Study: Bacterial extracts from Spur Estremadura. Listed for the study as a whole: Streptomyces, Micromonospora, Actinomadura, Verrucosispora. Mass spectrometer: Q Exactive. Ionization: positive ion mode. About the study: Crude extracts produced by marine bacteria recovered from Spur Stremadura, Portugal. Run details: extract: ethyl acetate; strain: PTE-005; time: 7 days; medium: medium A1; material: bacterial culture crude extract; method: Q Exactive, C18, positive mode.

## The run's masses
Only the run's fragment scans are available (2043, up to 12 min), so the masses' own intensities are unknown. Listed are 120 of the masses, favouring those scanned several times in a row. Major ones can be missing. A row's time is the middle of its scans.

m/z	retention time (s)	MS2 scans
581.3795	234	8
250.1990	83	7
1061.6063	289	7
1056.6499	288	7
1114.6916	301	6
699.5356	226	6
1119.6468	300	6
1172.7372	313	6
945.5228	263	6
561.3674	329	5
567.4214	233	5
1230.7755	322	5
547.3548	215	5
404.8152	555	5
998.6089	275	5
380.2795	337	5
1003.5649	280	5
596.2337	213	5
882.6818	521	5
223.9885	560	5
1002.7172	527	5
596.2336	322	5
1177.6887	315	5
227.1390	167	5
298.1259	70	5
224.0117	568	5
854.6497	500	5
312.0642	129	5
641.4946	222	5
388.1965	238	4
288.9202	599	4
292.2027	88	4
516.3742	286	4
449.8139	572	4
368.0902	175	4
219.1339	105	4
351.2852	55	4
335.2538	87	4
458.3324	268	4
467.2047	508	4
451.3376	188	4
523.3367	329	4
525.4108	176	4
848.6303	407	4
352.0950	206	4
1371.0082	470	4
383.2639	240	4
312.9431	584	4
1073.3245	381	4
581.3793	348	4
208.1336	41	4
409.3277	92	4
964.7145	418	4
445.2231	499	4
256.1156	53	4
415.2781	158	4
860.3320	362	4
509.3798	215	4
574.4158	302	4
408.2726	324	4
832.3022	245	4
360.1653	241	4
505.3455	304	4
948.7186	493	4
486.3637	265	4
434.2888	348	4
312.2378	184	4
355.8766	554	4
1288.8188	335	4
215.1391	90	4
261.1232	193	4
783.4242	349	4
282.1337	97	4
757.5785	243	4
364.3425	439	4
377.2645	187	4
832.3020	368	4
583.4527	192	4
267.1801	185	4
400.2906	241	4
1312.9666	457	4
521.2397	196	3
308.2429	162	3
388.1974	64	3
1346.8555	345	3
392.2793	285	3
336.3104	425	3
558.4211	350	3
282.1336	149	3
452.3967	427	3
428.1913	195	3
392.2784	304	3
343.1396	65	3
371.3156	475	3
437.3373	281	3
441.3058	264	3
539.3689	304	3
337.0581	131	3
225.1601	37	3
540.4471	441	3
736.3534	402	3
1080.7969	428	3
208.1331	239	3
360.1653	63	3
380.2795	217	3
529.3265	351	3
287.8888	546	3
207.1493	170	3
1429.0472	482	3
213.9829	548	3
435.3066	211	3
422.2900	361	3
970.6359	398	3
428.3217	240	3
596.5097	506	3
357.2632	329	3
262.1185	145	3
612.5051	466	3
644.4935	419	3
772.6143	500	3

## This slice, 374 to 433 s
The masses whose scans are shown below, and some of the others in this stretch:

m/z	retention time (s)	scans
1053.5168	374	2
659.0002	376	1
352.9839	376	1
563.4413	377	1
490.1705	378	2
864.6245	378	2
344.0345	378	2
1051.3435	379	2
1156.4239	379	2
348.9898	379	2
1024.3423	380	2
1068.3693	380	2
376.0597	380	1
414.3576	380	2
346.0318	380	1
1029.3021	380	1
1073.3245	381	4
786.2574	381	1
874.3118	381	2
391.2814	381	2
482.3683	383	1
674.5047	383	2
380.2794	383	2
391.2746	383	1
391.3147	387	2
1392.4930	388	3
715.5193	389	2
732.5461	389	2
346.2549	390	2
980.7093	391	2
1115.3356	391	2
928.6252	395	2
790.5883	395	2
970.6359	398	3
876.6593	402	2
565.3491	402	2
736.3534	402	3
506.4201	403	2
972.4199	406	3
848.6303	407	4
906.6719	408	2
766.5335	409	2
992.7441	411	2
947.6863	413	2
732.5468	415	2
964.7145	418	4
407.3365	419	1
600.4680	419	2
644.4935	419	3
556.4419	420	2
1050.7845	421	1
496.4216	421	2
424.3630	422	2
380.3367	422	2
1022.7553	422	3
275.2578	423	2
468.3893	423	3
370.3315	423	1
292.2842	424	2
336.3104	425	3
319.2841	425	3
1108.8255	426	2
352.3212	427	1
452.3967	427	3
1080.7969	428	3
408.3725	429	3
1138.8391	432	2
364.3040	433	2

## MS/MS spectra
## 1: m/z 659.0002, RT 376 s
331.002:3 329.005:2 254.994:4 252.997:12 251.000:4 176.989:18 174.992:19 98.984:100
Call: Ranked ion formulas (unconfirmed): C15H21N2O23P2+ 0.13.

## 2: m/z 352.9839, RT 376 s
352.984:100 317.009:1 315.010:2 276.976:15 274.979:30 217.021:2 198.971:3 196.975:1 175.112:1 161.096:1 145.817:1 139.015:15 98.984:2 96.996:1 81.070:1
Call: Reads as inorganic or metal-containing ion. Confidence 0.80.

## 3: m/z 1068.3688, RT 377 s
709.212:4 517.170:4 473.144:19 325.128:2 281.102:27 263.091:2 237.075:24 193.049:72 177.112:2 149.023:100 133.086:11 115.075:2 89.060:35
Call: C52H62NO23+; most likely C52H58O23 as [M+NH4]+. No structure assigned. Confidence 0.74.
Chance of each structure for C52H58O23 [M+NH4]+:
Cochphthester G, O=C(OCCOCCO)c1ccccc1C(=O)OCCOCCOC(=O)c1ccccc1C(=O)OCCOCCOC(=O)c1ccccc1C(=O)OCCOCCOC(=O)c1ccccc1C(=O)OCCOCCO: 0.14
O=C(OCCO)c1ccccc1C(=O)OCCOCCOC(=O)c1ccccc1C(=O)OCCOCCOC(=O)c1ccccc1C(=O)OCCOCCOC(=O)c1ccccc1C(=O)OCCOCCOCCO (in silico): 0.04
none of these: 0.82
Peak formulas, by exact mass:
709.212 C36H37O15+
473.144 C24H25O10+
281.102 C14H17O6+
237.075 C12H13O5+
193.049 C10H9O4+
149.023 C8H5O3+
133.086 C6H13O3+
89.060 C4H9O2+

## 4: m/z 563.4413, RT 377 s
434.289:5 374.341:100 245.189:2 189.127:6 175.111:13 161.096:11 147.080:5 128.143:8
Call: Tentative composition C33H59N2O5+. A better scan would help confirm this. Confidence 0.74.
Peak formulas, by exact mass:
434.289 C25H40NO5+ loss of C8H19N
374.341 C25H44NO+ loss of C8H15NO4
189.127 C13H17O+
175.111 C12H15O+
161.096 C11H13O+
147.080 C10H11O+
128.143 C8H18N+

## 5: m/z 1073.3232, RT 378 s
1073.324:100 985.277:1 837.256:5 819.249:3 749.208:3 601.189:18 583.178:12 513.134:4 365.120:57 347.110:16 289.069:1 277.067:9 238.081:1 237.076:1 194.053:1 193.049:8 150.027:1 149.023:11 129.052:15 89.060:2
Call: Comes out with scan 3, and the two masses fit one molecule, C52H58O23, as [M+NH4]+ there and [M+Na]+ here. Likely Cochphthester G, O=C(OCCOCCO)c1ccccc1C(=O)OCCOCCOC(=O)c1ccccc1C(=O)OCCOCCOC(=O)c1ccccc1C(=O)OCCOCCOC(=O)c1ccccc1C(=O)OCCOCCO (C52H58O23, [M+Na]+). Confidence 0.74. Likely class: Benzene and substituted derivatives.
Chance of each structure for C52H58O23 [M+Na]+:
Cochphthester G, O=C(OCCOCCO)c1ccccc1C(=O)OCCOCCOC(=O)c1ccccc1C(=O)OCCOCCOC(=O)c1ccccc1C(=O)OCCOCCOC(=O)c1ccccc1C(=O)OCCOCCO: 0.74
none of these: 0.26
Peak formulas, by exact mass:
1073.324 precursor
601.189 C28H34NaO13+
513.134 C33H21O6+
365.120 C16H22NaO8+
347.110 C16H20NaO7+
193.049 C10H9O4+
149.023 C8H5O3+
129.052 C4H10NaO3+
89.060 C4H9O2+

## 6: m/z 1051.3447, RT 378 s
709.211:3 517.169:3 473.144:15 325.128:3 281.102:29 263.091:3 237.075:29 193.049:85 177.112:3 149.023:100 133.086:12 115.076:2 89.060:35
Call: Elutes with scan 5, and the two masses fit one molecule, C52H58O23, as [M+Na]+ there and [M+H]+ here. The ion is then C52H59O23+.
Chance of each structure for C52H58O23 [M+H]+:
Cochphthester G, O=C(OCCOCCO)c1ccccc1C(=O)OCCOCCOC(=O)c1ccccc1C(=O)OCCOCCOC(=O)c1ccccc1C(=O)OCCOCCOC(=O)c1ccccc1C(=O)OCCOCCO: 0.16
O=C(OCCO)c1ccccc1C(=O)OCCOCCOC(=O)c1ccccc1C(=O)OCCOCCOC(=O)c1ccccc1C(=O)OCCOCCOC(=O)c1ccccc1C(=O)OCCOCCOCCO (in silico): 0.06
O=C(O)c1ccccc1C(=O)OCCOCCOCCOCCOC(=O)c1ccccc1C(=O)OCCOCCOC(=O)c1ccccc1C(=O)OCCOCCOCCOCCOC(=O)c1ccccc1C(=O)O (in silico): 0.03
none of these: 0.75
Peak formulas, by exact mass:
473.144 C24H25O10+
281.102 C14H17O6+
237.075 C12H13O5+
193.049 C10H9O4+
149.023 C8H5O3+
133.086 C6H13O3+
89.060 C4H9O2+

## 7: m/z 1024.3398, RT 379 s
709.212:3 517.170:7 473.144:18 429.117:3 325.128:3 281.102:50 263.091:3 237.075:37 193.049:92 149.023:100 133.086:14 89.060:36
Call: C50H58NO22+; most likely C50H54O22 as [M+NH4]+. No structure assigned. Confidence 0.72.
Chance of each structure for C50H54O22 [M+NH4]+:
O=C(OCCO)c1ccccc1C(=O)OCCOCCOC(=O)c1ccccc1C(=O)OCCOCCOC(=O)c1ccccc1C(=O)OCCOCCOC(=O)c1ccccc1C(=O)OCCOCCO (in silico): 0.06
O=C(O)c1ccccc1C(=O)OCCOCCOC(=O)c1ccccc1C(=O)OCCOCCOC(=O)c1ccccc1C(=O)OCCOCCOC(=O)c1ccccc1C(=O)OCCOCCOCCO (in silico): 0.06
none of these: 0.88
Peak formulas, by exact mass:
517.170 C26H29O11+
473.144 C24H25O10+
281.102 C14H17O6+
237.075 C12H13O5+
193.049 C10H9O4+
149.023 C8H5O3+
133.086 C6H13O3+
89.060 C4H9O2+

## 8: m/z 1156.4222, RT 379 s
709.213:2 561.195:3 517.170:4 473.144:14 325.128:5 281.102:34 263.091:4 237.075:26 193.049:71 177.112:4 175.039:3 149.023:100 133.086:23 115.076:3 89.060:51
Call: C56H70NO25+; most likely C56H66O25 as [M+NH4]+. No structure assigned. Confidence 0.89. Likely class: Benzene and substituted derivatives.
Chance of each structure for C56H66O25 [M+NH4]+:
O=C(OCCOCCO)c1ccccc1C(=O)OCCOCCOC(=O)c1ccccc1C(=O)OCCOCCOC(=O)c1ccccc1C(=O)OCCOCCOC(=O)c1ccccc1C(=O)OCCOCCOCCOCCO (in silico): 0.14
O=C(OCCOCCOCCO)c1ccccc1C(=O)OCCOCCOC(=O)c1ccccc1C(=O)OCCOCCOC(=O)c1ccccc1C(=O)OCCOCCOC(=O)c1ccccc1C(=O)OCCOCCOCCO (in silico): 0.05
O=C(O)c1ccccc1C(=O)OCCOCCOCCOC(=O)c1ccccc1C(=O)OCCOCCOCCOC(=O)c1ccccc1C(=O)OCCOCCOCCOC(=O)c1ccccc1C(=O)OCCOCCOCCO (in silico): 0.03
none of these: 0.78
Peak formulas, by exact mass:
473.144 C24H25O10+
325.128 C16H21O7+
281.102 C14H17O6+
263.091 C14H15O5+
237.075 C12H13O5+
193.049 C10H9O4+
177.112 C8H17O4+
149.023 C8H5O3+
133.086 C6H13O3+
89.060 C4H9O2+

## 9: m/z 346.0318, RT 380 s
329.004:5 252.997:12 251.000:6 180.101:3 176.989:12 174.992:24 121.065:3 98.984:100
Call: Tentative composition C9H22Cl3NO4P+. What was isolated is the M+2 isotope of that ion.

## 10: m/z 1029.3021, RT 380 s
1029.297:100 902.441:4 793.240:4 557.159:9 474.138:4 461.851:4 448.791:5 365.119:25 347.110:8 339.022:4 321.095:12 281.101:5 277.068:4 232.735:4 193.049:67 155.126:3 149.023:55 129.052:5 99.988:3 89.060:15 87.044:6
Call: Tentative composition C50H54NaO22+. Another ion of the same compound would help confirm this. Confidence 0.70.
Peak formulas, by exact mass:
1029.297 precursor
347.110 C16H20NaO7+
321.095 C14H18NaO7+
193.049 C10H9O4+
149.023 C8H5O3+
129.052 C4H10NaO3+
89.060 C4H9O2+
87.044 C4H7O2+

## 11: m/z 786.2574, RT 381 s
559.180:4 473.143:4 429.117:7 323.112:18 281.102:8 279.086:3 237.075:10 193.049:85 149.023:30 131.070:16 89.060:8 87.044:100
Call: Tentative composition C38H44NO17+. Confidence 0.60.
Chance of each structure for C38H40O17 [M+NH4]+:
CC(=O)OCCOCCOC(=O)c1ccccc1C(=O)OCCOCCOC(=O)c1ccccc1C(=O)OCCOCCOC(=O)c1ccccc1C(=O)O (in silico): 0.16
none of these: 0.84
Peak formulas, by exact mass:
473.143 C24H25O10+
429.117 C22H21O9+
323.112 C16H19O7+
281.102 C14H17O6+
237.075 C12H13O5+
193.049 C10H9O4+
149.023 C8H5O3+
131.070 C6H11O3+
89.060 C4H9O2+
87.044 C4H7O2+

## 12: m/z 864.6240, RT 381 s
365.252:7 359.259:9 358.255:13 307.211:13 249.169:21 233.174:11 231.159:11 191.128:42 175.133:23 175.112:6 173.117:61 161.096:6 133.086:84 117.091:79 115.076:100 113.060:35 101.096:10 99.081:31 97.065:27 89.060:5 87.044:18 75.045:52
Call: C42H90NO16+; most likely C42H86O16 as [M+NH4]+. No structure assigned. Confidence 0.74.
Peak formulas, by exact mass:
359.259 C23H35O3+
307.211 C15H31O6+
249.169 C12H25O5+
233.174 C12H25O4+
231.159 C12H23O4+
191.128 C9H19O4+
175.133 C9H19O3+
175.112 C12H15O+
173.117 C9H17O3+
161.096 C11H13O+
133.086 C6H13O3+
117.091 C6H13O2+
115.076 C6H11O2+
113.060 C6H9O2+
101.096 C6H13O+
99.081 C6H11O+
97.065 C6H9O+
89.060 C4H9O2+
87.044 C4H7O2+
75.045 C3H7O2+

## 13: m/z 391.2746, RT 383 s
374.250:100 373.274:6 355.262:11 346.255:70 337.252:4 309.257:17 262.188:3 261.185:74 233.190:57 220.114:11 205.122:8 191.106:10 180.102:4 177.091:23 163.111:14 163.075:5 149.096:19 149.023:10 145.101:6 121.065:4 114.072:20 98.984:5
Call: Losses from the precursor: NH3 to 374.250, CH3NO to 346.255. Low-mass fragments fit 149.096 C10H13O+, 145.101 C11H13+.

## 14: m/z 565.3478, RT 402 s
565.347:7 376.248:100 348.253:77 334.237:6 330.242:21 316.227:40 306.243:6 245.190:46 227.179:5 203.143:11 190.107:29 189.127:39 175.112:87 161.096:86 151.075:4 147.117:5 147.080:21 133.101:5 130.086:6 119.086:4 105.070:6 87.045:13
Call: Ranked ion formulas (unconfirmed): C30H49N2O8+ 0.57. Under C30H49N2O8+: assigned ions: 376.248 C22H34NO4+, 348.253 C21H34NO3+, 334.237 C20H32NO3+, 330.242 C21H32NO2+, 316.227 C20H30NO2+, 306.243 C19H32NO2+, 245.190 C17H25O+, 227.179 C17H23+, 203.143 C14H19O+, 190.107 C8H16NO4+, 189.127 C13H17O+, 175.112 C12H15O+, 161.096 C11H13O+, 151.075 C9H11O2+, 147.117 C11H15+, 147.080 C10H11O+, 133.101 C10H13+, 130.086 C6H12NO2+, 119.086 C9H11+, 105.070 C8H9+, 87.045 C4H7O2+.

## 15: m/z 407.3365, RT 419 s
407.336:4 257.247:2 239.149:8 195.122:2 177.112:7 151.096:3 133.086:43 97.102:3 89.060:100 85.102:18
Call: Level 2: Laureth-5 | C22H46O6 | [M+H]+ | CCCCCCCCCCCCOCCOCCOCCOCCOCCO Chain isomers are possible. Belongs to Organic oxygen compounds / Organooxygen compounds.
Peak formulas, by exact mass:
407.336 precursor
239.149 C10H23O6+ loss of C12H24
195.122 C8H19O5+
151.096 C6H15O4+
97.102 C7H13+
85.102 C6H13+

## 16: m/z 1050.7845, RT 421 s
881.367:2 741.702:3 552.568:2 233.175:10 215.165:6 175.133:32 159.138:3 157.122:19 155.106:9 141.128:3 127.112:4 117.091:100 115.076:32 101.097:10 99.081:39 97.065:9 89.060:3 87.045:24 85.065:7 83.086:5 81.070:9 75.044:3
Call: Low-mass fragments fit 155.106 C9H15O2+, 117.091 C6H13O2+, 115.076 C6H11O2+, 101.097 C6H13O+, 99.081 C6H11O+, 97.065 C6H9O+, 87.045 C4H7O2+, 85.065 C5H9O+, 81.070 C6H9+.

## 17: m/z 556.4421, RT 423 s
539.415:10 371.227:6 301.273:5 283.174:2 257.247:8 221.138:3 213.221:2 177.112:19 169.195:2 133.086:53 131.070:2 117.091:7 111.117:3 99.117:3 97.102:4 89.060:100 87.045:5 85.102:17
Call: Tentatively Octaethylene glycol monododecyl ether, CCCCCCCCCCCCOCCOCCOCCOCCOCCOCCOCCOCCO or a related isomer (C28H58O9, [M+NH4]+). Confidence 0.58. Likely class: Organooxygen compounds.
Peak formulas, by exact mass:
539.415 C28H59O9+ loss of NH3
371.227 C16H35O9+ loss of C12H27N
301.273 C18H37O3+
257.247 C16H33O2+
177.112 C8H17O4+
133.086 C6H13O3+
117.091 C6H13O2+
89.060 C4H9O2+
87.045 C4H7O2+
85.102 C6H13+

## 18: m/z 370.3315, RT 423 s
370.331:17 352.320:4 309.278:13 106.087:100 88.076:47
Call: Likely the lipid FA 18:1 amide of diethanolamine (C22H43NO3, [M+H]+). Confidence 0.77.
Peak formulas, by exact mass:
370.331 precursor
309.278 C20H37O2+ loss of C2H7NO
106.087 C4H12NO2+
88.076 C4H10NO+

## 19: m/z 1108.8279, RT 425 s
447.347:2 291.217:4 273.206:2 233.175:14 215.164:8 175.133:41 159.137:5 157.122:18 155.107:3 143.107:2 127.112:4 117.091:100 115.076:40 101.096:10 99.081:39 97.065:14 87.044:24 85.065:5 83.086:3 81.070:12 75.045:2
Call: Low-mass fragments fit 157.122 C9H17O2+, 117.091 C6H13O2+, 115.076 C6H11O2+, 101.096 C6H13O+, 99.081 C6H11O+, 97.065 C6H9O+, 87.044 C4H7O2+, 85.065 C5H9O+, 81.070 C6H9+.

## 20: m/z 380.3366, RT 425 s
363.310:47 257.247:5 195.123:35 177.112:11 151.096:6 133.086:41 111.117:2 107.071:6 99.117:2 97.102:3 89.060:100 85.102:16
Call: [M+NH4]+ of C20H42O5; probably 3,6,9,12-Tetraoxatetracosan-1-ol, CCCCCCCCCCCCOCCOCCOCCOCCO or a near isomer. Confidence 0.73. Likely class: Organooxygen compounds.
Peak formulas, by exact mass:
363.310 C20H43O5+ loss of NH3
195.123 C8H19O5+ loss of C12H27N
151.096 C6H15O4+
107.071 C4H11O3+
85.102 C6H13+

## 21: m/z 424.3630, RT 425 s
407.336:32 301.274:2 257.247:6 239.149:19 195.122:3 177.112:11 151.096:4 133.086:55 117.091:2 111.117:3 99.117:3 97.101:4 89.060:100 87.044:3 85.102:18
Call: Comes out with scan 15, and together they fit one molecule, C22H46O6, as [M+H]+ there and [M+NH4]+ here. Tentatively Laureth-5, CCCCCCCCCCCCOCCOCCOCCOCCOCCO or a related isomer (C22H46O6, [M+NH4]+). Confidence 0.68. Likely class: Organooxygen compounds.
Peak formulas, by exact mass:
407.336 C22H47O6+ loss of NH3
239.149 C10H23O6+ loss of C12H27N
151.096 C6H15O4+
85.102 C6H13+

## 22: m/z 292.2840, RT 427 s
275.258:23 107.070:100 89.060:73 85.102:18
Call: Tentatively 2-(2-dodecoxyethoxy)ethanol, CCCCCCCCCCCCOCCOCCO or a related isomer (C16H34O3, [M+NH4]+). Confidence 0.54. Likely class: Organooxygen compounds.
Peak formulas, by exact mass:
275.258 C16H35O3+ loss of NH3
107.070 C4H11O3+ loss of C12H27N
85.102 C6H13+

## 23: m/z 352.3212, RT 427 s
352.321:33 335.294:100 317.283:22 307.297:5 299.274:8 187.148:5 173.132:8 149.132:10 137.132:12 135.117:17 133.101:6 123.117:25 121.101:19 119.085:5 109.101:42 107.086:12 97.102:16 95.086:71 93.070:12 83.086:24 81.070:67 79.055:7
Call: Tentatively the lipid FA 22:3 (C22H38O2, [M+NH4]+). Confidence 0.55.
Peak formulas, by exact mass:
352.321 precursor
335.294 C22H39O2+ loss of NH3
317.283 C22H37O+ loss of H2O + NH3
299.274 C22H35+ loss of 2 H2O + NH3
187.148 C14H19+
173.132 C13H17+
149.132 C11H17+
137.132 C10H17+
135.117 C10H15+
133.101 C10H13+
123.117 C9H15+
121.101 C9H13+
119.085 C9H11+
109.101 C8H13+
107.086 C8H11+
97.102 C7H13+
95.086 C7H11+
93.070 C7H9+
83.086 C6H11+
81.070 C6H9+
79.055 C6H7+

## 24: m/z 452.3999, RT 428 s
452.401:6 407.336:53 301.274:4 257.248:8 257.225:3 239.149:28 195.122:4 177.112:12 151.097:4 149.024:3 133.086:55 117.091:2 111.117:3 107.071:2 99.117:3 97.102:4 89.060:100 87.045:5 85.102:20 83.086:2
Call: Low-mass fragments fit 133.086 C6H13O3+, 89.060 C4H9O2+, 87.045 C4H7O2+, 85.102 C6H13+. Possible markers: 133.086 (polyethylene glycol unit), 89.060 (polyethylene glycol unit).

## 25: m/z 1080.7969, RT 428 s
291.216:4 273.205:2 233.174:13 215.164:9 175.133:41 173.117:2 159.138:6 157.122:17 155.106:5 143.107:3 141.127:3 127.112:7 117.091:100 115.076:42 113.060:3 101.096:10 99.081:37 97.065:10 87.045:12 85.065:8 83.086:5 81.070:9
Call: Tentatively CC(O)COC(C)COC(C)COC(C)COC(C)COC(C)COC(C)COC(C)COC(C)COC(C)COC(C)COC(C)COC(C)COC(C)COC(C)COC(C)COC(C)COC(C)CO (C54H110O19, [M+NH4]+). Confidence 0.64. Likely class: Organooxygen compounds.
Chance of each structure for C54H110O19 [M+NH4]+:
CC(O)COC(C)COC(C)COC(C)COC(C)COC(C)COC(C)COC(C)COC(C)COC(C)COC(C)COC(C)COC(C)COC(C)COC(C)COC(C)COC(C)COC(C)CO: 0.64
none of these: 0.36
Peak formulas, by exact mass:
233.174 C12H25O4+
215.164 C12H23O3+
175.133 C9H19O3+
159.138 C9H19O2+
157.122 C9H17O2+
155.106 C9H15O2+
127.112 C8H15O+
117.091 C6H13O2+
115.076 C6H11O2+
101.096 C6H13O+
99.081 C6H11O+
97.065 C6H9O+
87.045 C4H7O2+
85.065 C5H9O+
83.086 C6H11+
81.070 C6H9+

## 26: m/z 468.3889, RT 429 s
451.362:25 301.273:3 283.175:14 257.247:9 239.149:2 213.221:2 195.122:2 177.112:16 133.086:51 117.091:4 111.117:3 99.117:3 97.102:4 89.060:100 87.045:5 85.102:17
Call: C24H54NO7+; most likely C24H50O7 as [M+NH4]+. No structure assigned. Confidence 0.82. Likely class: Organooxygen compounds.
Chance of each structure for C24H50O7 [M+NH4]+:
Hexaethylene glycol monododecyl ether, CCCCCCCCCCCCOCCOCCOCCOCCOCCOCCO: 0.38
CCCCCCCCCCC(C)OCCOCCOCCOCCOCCOCCO (in silico): 0.05
none of these: 0.57
Peak formulas, by exact mass:
451.362 C24H51O7+ loss of NH3
283.175 C12H27O7+ loss of C12H27N
257.247 C16H33O2+
87.045 C4H7O2+
85.102 C6H13+

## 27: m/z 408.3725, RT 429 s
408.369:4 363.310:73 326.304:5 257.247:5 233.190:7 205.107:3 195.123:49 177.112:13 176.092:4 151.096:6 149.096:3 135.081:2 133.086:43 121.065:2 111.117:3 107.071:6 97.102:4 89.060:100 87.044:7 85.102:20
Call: Low-mass fragments fit 133.086 C6H13O3+, 107.071 C4H11O3+, 89.060 C4H9O2+, 87.044 C4H7O2+, 85.102 C6H13+. Possible markers: 133.086 (polyethylene glycol unit), 89.060 (polyethylene glycol unit).

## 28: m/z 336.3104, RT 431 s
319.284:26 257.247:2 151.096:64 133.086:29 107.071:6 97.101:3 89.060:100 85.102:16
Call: Tentatively Triethylene Glycol Monododecyl Ether, CCCCCCCCCCCCOCCOCCOCCO or a related isomer (C18H38O4, [M+NH4]+). Confidence 0.64. Likely class: Organooxygen compounds.
Peak formulas, by exact mass:
319.284 C18H39O4+ loss of NH3
151.096 C6H15O4+ loss of C12H27N
107.071 C4H11O3+
85.102 C6H13+

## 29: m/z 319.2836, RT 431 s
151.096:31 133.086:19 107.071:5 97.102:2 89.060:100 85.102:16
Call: Elutes with scan 28, and the two masses fit one molecule, C18H38O4, as [M+NH4]+ there and [M+H]+ here. Triethylene Glycol Monododecyl Ether, C18H38O4, [M+H]+, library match (level 2). SMILES CCCCCCCCCCCCOCCOCCOCCO Branching and double-bond position are not determined by this spectrum.
Peak formulas, by exact mass:
151.096 C6H15O4+ loss of C12H24
107.071 C4H11O3+
97.102 C7H13+
85.102 C6H13+

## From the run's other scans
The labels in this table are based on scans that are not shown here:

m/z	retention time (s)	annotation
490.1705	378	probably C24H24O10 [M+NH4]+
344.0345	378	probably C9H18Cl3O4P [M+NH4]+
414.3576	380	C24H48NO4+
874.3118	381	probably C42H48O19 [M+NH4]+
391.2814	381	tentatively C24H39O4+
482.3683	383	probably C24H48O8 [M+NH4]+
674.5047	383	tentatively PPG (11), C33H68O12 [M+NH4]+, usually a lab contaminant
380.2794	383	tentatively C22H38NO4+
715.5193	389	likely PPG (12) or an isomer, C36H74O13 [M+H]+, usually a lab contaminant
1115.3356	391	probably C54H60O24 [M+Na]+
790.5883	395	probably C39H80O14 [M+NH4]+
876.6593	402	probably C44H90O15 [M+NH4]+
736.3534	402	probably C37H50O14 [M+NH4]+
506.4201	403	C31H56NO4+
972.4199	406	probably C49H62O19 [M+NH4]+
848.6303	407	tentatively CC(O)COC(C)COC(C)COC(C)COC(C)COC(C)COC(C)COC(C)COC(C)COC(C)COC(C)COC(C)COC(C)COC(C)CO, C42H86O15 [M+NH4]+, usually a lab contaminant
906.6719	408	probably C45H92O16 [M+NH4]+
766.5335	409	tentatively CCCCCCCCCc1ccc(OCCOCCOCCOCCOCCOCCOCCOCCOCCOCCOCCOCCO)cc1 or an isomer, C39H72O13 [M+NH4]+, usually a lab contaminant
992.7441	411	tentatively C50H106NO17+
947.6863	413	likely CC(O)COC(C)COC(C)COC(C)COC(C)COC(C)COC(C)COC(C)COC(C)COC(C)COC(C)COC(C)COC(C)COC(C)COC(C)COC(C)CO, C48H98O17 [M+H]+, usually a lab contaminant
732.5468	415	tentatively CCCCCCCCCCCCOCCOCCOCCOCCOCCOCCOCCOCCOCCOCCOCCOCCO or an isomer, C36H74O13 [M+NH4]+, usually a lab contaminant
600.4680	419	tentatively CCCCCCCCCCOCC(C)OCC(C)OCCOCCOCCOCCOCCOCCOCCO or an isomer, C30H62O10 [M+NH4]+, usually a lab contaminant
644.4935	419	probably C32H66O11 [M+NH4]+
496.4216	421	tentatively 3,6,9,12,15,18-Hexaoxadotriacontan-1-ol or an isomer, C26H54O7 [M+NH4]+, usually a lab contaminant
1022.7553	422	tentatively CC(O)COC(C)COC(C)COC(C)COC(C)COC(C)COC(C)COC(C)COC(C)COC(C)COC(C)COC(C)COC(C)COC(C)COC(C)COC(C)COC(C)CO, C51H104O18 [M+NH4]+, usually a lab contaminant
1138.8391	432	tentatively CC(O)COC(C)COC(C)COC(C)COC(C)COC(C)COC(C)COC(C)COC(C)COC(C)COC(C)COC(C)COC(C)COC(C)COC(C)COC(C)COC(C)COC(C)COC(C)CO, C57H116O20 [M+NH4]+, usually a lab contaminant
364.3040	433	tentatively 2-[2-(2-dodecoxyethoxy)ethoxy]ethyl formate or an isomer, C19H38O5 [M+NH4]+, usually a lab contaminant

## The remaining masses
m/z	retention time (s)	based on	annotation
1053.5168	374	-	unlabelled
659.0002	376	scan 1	unlabelled
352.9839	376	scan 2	probably an inorganic or metal-containing ion
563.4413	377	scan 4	tentatively C33H59N2O5+
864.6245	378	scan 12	probably C42H86O16 [M+NH4]+
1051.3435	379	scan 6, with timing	probably [M+H]+ of the molecule that gives 1073.3245 (likely Cochphthester G)
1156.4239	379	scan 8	probably C56H66O25 [M+NH4]+
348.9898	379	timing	probably [M+Na]+ of the molecule that gives 344.0345 (C9H18Cl3O4P)
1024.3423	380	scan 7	probably C50H54O22 [M+NH4]+
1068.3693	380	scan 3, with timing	probably [M+NH4]+ of the molecule that gives 1073.3245 (likely Cochphthester G)
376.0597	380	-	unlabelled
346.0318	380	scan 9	perhaps an isotope peak of C9H22Cl3NO4P+
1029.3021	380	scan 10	tentatively C50H54NaO22+
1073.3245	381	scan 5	likely Cochphthester G, C52H58O23 [M+Na]+
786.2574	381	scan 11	tentatively C38H44NO17+
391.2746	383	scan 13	unlabelled
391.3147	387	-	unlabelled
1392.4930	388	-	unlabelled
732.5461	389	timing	probably [M+NH4]+ of the molecule that gives 715.5193 (likely PPG (12) or an isomer), usually a lab contaminant
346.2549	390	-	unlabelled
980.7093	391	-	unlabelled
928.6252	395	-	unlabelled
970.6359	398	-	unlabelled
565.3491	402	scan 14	unlabelled
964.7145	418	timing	probably [M+NH4]+ of the molecule that gives 947.6863 (C48H98O17), usually a lab contaminant
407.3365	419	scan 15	putatively Laureth-5 or an isomer, C22H46O6 [M+H]+, usually a lab contaminant
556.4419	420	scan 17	tentatively Octaethylene glycol monododecyl ether or an isomer, C28H58O9 [M+NH4]+, usually a lab contaminant
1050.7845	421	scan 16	unlabelled
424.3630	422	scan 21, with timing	probably [M+NH4]+ of the molecule that gives 407.3365 (putatively Laureth-5 or an isomer), usually a lab contaminant
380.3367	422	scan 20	likely 3,6,9,12-Tetraoxatetracosan-1-ol or an isomer, C20H42O5 [M+NH4]+, usually a lab contaminant
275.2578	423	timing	probably [M+H]+ of the molecule that gives 292.2842 (tentatively 2-(2-dodecoxyethoxy)ethanol or an isomer), usually a lab contaminant
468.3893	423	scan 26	probably C24H50O7 [M+NH4]+, in a PEG-type series, so probably a contaminant
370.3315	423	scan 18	likely FA 18:1 amide of diethanolamine, C22H43NO3 [M+H]+, usually a lab contaminant
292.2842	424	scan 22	tentatively 2-(2-dodecoxyethoxy)ethanol or an isomer, C16H34O3 [M+NH4]+, usually a lab contaminant
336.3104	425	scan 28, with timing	probably [M+NH4]+ of the molecule that gives 319.2841 (putatively Triethylene Glycol Monododecyl Ether or an isomer), usually a lab contaminant
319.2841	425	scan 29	putatively Triethylene Glycol Monododecyl Ether or an isomer, C18H38O4 [M+H]+, usually a lab contaminant
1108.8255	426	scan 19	unlabelled
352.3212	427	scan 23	tentatively FA 22:3, C22H38O2 [M+NH4]+
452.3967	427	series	likely a PEG-type polymer or detergent, in a series 44.026 Da apart in neutral mass
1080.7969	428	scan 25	tentatively CC(O)COC(C)COC(C)COC(C)COC(C)COC(C)COC(C)COC(C)COC(C)COC(C)COC(C)COC(C)COC(C)COC(C)COC(C)COC(C)COC(C)COC(C)CO, C54H110O19 [M+NH4]+, usually a lab contaminant
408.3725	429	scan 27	unlabelled

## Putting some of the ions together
- At 378 s, 2 masses probably come from one molecule, C9H18Cl3O4P: 344.0345 [M+NH4]+ and 348.9898 [M+Na]+.
- At 381 s, 3 masses probably come from one molecule, likely Cochphthester G (C52H58O23): 1073.3245 [M+Na]+, 1051.3435 [M+H]+ and 1068.3693 [M+NH4]+.
- At 389 s, 2 masses probably come from one molecule, likely PPG (12) or an isomer (C36H74O13), usually a lab contaminant: 715.5193 [M+H]+ and 732.5461 [M+NH4]+.
- At 413 s, 2 masses probably come from one molecule, likely CC(O)COC(C)COC(C)COC(C)COC(C)COC(C)COC(C)COC(C)COC(C)COC(C)COC(C)COC(C)COC(C)COC(C)COC(C)COC(C)CO (C48H98O17), usually a lab contaminant: 947.6863 [M+H]+ and 964.7145 [M+NH4]+.
- At 419 s, 2 masses probably come from one molecule, putatively Laureth-5 or an isomer (C22H46O6), usually a lab contaminant: 407.3365 [M+H]+ and 424.3630 [M+NH4]+.
- At 424 s, 2 masses probably come from one molecule, tentatively 2-(2-dodecoxyethoxy)ethanol or an isomer (C16H34O3), usually a lab contaminant: 292.2842 [M+NH4]+ and 275.2578 [M+H]+.
- At 425 s, 2 masses probably come from one molecule, putatively Triethylene Glycol Monododecyl Ether or an isomer (C18H38O4), usually a lab contaminant: 319.2841 [M+H]+ and 336.3104 [M+NH4]+.